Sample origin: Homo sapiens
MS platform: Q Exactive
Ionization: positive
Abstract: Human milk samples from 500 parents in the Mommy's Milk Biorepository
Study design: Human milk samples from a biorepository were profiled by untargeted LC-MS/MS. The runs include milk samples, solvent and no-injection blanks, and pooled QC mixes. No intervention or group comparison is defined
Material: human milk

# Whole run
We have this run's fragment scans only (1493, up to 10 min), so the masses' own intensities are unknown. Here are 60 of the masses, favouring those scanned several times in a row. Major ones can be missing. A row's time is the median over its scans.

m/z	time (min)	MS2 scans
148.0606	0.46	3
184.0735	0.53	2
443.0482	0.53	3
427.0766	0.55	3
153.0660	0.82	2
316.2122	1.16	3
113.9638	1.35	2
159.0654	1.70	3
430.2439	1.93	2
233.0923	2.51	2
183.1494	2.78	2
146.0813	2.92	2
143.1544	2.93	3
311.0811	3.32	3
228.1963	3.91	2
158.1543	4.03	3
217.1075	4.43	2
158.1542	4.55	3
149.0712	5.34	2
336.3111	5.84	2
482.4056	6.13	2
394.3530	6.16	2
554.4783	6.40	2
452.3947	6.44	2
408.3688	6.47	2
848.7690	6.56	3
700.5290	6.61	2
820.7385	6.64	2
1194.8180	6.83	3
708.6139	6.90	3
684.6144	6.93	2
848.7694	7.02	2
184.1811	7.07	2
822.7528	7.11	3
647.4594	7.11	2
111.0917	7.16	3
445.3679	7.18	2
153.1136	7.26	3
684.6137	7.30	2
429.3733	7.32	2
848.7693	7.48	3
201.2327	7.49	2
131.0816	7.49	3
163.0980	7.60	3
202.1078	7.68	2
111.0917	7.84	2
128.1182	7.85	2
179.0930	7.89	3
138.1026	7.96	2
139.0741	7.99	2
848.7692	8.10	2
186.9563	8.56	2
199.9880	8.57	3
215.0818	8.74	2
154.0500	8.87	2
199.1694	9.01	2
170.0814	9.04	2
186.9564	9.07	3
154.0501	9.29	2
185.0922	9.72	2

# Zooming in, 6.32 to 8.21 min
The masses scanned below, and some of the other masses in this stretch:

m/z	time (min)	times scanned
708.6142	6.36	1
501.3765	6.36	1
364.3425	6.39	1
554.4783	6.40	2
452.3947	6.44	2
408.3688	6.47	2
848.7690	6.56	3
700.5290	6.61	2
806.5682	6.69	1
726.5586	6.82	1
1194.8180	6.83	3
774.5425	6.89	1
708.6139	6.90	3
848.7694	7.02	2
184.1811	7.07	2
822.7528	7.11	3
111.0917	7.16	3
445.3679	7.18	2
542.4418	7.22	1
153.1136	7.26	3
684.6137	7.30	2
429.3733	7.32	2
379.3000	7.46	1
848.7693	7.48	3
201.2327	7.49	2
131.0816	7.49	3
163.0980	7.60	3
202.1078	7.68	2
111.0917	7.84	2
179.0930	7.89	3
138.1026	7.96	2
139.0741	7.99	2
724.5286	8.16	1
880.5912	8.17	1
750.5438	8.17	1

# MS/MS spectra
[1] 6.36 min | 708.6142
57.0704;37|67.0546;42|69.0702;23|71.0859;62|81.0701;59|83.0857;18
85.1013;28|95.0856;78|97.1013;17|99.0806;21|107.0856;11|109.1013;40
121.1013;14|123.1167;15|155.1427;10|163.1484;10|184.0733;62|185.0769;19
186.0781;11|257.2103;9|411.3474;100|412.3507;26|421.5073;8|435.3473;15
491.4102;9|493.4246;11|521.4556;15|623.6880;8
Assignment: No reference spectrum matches. No confident formula. Fragments with one fitting formula: 163.1484 C12H19+, 155.1427 C10H19O+, 123.1167 C9H15+, 121.1013 C9H13+, 109.1013 C8H13+, 107.0856 C8H11+, 99.0806 C6H11O+, 97.1013 C7H13+, 95.0856 C7H11+, 85.1013 C6H13+, 83.0857 C6H11+, 81.0701 C6H9+, 71.0859 C5H11+, 69.0702 C5H9+, 67.0546 C5H7+, 57.0704 C4H9+.

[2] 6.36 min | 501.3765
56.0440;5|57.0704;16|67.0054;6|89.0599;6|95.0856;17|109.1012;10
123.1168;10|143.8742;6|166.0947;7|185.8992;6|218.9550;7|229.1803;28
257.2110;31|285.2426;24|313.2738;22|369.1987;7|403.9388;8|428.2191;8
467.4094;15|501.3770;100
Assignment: Likely formula C26H54O7 ([M+Na]+, ion C26H54NaO7+). Another ion of the same compound would help confirm this.
Annotated peaks: 57.0704: C4H9+ | 95.0856: C7H11+ | 109.1012: C8H13+ | 123.1168: C9H15+ | 229.1803: C13H25O3+ | 257.2110: C15H29O3+ | 285.2426: C17H33O3+ | 313.2738: C19H37O3+ | 501.3770: C26H54NaO7+ (precursor)

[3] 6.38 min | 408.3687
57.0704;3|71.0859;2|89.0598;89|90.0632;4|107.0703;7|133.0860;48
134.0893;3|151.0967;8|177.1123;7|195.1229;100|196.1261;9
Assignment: [M+NH4]+ of C22H46O5; a weak lead is 2-[2-[2-(2-tetradecoxyethoxy)ethoxy]ethoxy]ethanol, CCCCCCCCCCCCCCOCCOCCOCCOCCO or something close to it. Class: Organooxygen compounds.
Annotated peaks: 107.0703: C4H11O3+ | 151.0967: C6H15O4+ | 195.1229: C8H19O5+

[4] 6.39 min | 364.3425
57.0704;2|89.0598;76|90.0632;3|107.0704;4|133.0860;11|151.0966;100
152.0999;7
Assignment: [M+NH4]+ of C20H42O4; a weak lead is 2-[2-(2-tetradecoxyethoxy)ethoxy]ethanol, CCCCCCCCCCCCCCOCCOCCOCCO or something close to it. Class: Organooxygen compounds.
Annotated peaks: 151.0966: C6H15O4+

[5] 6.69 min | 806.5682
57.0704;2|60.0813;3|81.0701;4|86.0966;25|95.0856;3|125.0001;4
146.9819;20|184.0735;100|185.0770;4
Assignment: Lipid PC 38:6 (C46H80NO8P, [M+H]+); chains and positions are not fixed.
Annotated peaks: 86.0966: C5H12N+ | 184.0735: C5H15NO4P+

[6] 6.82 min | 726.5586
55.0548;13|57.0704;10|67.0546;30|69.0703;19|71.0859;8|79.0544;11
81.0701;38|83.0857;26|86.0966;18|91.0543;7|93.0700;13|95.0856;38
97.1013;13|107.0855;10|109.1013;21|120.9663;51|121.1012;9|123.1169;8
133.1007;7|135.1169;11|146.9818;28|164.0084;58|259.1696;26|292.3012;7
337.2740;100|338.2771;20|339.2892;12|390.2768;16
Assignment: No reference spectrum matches. No confident formula. Fragments with one fitting formula: 135.1169 C10H15+, 123.1169 C9H15+, 121.1012 C9H13+, 109.1013 C8H13+, 107.0855 C8H11+, 97.1013 C7H13+, 95.0856 C7H11+, 93.0700 C7H9+, 91.0543 C7H7+, 86.0966 C5H12N+, 83.0857 C6H11+, 81.0701 C6H9+, 79.0544 C6H7+, 71.0859 C5H11+, 69.0703 C5H9+, 67.0546 C5H7+, 57.0704 C4H9+, 55.0548 C4H7+.

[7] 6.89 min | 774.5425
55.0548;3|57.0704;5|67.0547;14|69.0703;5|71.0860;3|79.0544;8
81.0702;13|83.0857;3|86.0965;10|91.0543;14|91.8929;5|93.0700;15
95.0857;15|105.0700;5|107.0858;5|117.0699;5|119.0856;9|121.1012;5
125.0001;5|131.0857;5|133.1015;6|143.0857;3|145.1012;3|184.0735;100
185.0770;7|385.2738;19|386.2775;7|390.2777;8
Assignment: The ion is C45H77NO7P+. Class: Glycerophospholipids. This scan alone may not settle the call.
Annotated peaks: 57.0704: C4H9+ | 67.0547: C5H7+ | 69.0703: C5H9+ | 79.0544: C6H7+ | 81.0702: C6H9+ | 86.0965: C5H12N+ | 91.0543: C7H7+ | 93.0700: C7H9+ | 95.0857: C7H11+ | 105.0700: C8H9+ | 107.0858: C8H11+ | 117.0699: C9H9+ | 119.0856: C9H11+ | 121.1012: C9H13+ | 125.0001: C2H6O4P+ | 131.0857: C10H11+ | 133.1015: C10H13+ | 184.0735: C5H15NO4P+ | 385.2738: C25H37O3+ | 390.2777: C20H41NO4P+

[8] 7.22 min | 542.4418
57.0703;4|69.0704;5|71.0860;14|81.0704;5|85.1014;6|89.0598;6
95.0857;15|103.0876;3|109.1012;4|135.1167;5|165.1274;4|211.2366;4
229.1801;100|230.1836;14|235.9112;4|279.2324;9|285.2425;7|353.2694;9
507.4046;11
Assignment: The ion is C31H60NO6+. Class: Glycerolipids.
Annotated peaks: 69.0704: C5H9+ | 71.0860: C5H11+ | 81.0704: C6H9+ | 85.1014: C6H13+ | 95.0857: C7H11+ | 109.1012: C8H13+ | 135.1167: C10H15+ | 165.1274: C11H17O+ | 229.1801: C13H25O3+ | 279.2324: C18H31O2+ | 285.2425: C17H33O3+ | 353.2694: C21H37O4+ | 507.4046: C31H55O5+ loss of H2O + NH3

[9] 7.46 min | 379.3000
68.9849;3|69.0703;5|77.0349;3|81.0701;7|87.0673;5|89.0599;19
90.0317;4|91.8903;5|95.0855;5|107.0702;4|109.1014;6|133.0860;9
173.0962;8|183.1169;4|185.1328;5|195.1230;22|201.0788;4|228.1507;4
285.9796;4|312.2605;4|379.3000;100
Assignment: The ion is C27H39O+. This scan alone may not settle the call.

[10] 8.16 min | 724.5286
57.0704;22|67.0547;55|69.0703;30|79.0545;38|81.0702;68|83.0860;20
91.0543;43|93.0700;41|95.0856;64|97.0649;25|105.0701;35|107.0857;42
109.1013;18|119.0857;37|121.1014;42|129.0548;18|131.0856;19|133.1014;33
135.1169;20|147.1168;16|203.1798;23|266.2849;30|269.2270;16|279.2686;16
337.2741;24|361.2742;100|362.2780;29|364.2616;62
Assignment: The ion is C41H75NO7P+. Class: Glycerophospholipids.
Annotated peaks: 57.0704: C4H9+ | 67.0547: C5H7+ | 69.0703: C5H9+ | 79.0545: C6H7+ | 81.0702: C6H9+ | 83.0860: C6H11+ | 91.0543: C7H7+ | 93.0700: C7H9+ | 95.0856: C7H11+ | 97.0649: C6H9O+ | 105.0701: C8H9+ | 107.0857: C8H11+ | 109.1013: C8H13+ | 119.0857: C9H11+ | 121.1014: C9H13+ | 129.0548: C6H9O3+ | 131.0856: C10H11+ | 133.1014: C10H13+ | 135.1169: C10H15+ | 147.1168: C11H15+ | 203.1798: C15H23+ | 266.2849: C18H36N+ | 269.2270: C20H29+ | 279.2686: C19H35O+ | 337.2741: C21H37O3+ | 361.2742: C23H37O3+ | 364.2616: C18H39NO4P+

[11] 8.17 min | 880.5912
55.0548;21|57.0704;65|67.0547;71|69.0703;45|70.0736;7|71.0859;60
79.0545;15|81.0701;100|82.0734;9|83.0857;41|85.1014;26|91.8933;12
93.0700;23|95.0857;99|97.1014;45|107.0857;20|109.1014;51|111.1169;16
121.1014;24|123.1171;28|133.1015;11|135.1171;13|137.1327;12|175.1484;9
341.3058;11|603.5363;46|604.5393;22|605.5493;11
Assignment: [M+NH4]+ of PI 36:2, C45H83O13P (rule-based lipid annotation).
Annotated peaks: 55.0548: C4H7+ | 57.0704: C4H9+ | 67.0547: C5H7+ | 69.0703: C5H9+ | 71.0859: C5H11+ | 79.0545: C6H7+ | 81.0701: C6H9+ | 83.0857: C6H11+ | 85.1014: C6H13+ | 93.0700: C7H9+ | 95.0857: C7H11+ | 97.1014: C7H13+ | 107.0857: C8H11+ | 109.1014: C8H13+ | 111.1169: C8H15+ | 121.1014: C9H13+ | 123.1171: C9H15+ | 133.1015: C10H13+ | 135.1171: C10H15+ | 137.1327: C10H17+ | 175.1484: C13H19+ | 341.3058: C21H41O3+ | 603.5363: C39H71O4+ | 605.5493: C39H73O4+

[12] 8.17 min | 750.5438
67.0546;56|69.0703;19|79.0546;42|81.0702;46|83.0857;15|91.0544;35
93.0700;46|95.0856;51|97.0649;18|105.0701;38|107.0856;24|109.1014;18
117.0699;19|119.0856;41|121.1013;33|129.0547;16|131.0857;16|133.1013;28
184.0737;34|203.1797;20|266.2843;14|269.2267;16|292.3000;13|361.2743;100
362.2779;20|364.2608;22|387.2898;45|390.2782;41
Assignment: The ion is C43H77NO7P+. Class: Glycerophospholipids.
Annotated peaks: 67.0546: C5H7+ | 69.0703: C5H9+ | 79.0546: C6H7+ | 81.0702: C6H9+ | 83.0857: C6H11+ | 91.0544: C7H7+ | 93.0700: C7H9+ | 95.0856: C7H11+ | 97.0649: C6H9O+ | 105.0701: C8H9+ | 107.0856: C8H11+ | 109.1014: C8H13+ | 117.0699: C9H9+ | 119.0856: C9H11+ | 121.1013: C9H13+ | 129.0547: C6H9O3+ | 131.0857: C10H11+ | 133.1013: C10H13+ | 184.0737: C5H15NO4P+ | 203.1797: C15H23+ | 266.2843: C18H36N+ | 269.2267: C20H29+ | 292.3000: C20H38N+ | 361.2743: C23H37O3+ | 364.2608: C18H39NO4P+ | 387.2898: C25H39O3+ | 390.2782: C20H41NO4P+

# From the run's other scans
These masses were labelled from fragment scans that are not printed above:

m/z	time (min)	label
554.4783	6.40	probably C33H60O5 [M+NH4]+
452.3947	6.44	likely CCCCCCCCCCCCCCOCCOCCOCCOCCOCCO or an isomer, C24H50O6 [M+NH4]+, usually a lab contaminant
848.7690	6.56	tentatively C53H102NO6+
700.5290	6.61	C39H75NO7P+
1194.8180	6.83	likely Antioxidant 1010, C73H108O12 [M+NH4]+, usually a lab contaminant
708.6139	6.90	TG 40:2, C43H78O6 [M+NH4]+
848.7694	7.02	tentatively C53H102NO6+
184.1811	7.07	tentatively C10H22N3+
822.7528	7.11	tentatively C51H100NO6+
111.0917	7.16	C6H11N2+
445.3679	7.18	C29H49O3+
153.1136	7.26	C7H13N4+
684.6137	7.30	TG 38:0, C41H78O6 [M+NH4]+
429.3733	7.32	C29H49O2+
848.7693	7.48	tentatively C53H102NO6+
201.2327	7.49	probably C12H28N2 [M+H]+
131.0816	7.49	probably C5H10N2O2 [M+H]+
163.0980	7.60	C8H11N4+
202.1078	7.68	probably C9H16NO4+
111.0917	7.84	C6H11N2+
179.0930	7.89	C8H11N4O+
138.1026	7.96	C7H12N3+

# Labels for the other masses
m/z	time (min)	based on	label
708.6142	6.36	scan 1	unknown
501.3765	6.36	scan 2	probably C26H54O7 [M+Na]+
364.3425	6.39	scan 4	tentatively 2-[2-(2-tetradecoxyethoxy)ethoxy]ethanol or an isomer, C20H42O4 [M+NH4]+, usually a lab contaminant
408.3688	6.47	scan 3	tentatively 2-[2-[2-(2-tetradecoxyethoxy)ethoxy]ethoxy]ethanol or an isomer, C22H46O5 [M+NH4]+, usually a lab contaminant
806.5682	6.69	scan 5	PC 38:6, C46H80NO8P [M+H]+
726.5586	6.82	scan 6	unknown
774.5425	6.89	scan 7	probably C45H77NO7P+
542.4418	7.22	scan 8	C31H60NO6+
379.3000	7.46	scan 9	probably C27H39O+
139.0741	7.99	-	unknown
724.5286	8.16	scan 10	C41H75NO7P+
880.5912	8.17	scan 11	PI 36:2, C45H83O13P [M+NH4]+
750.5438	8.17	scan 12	C43H77NO7P+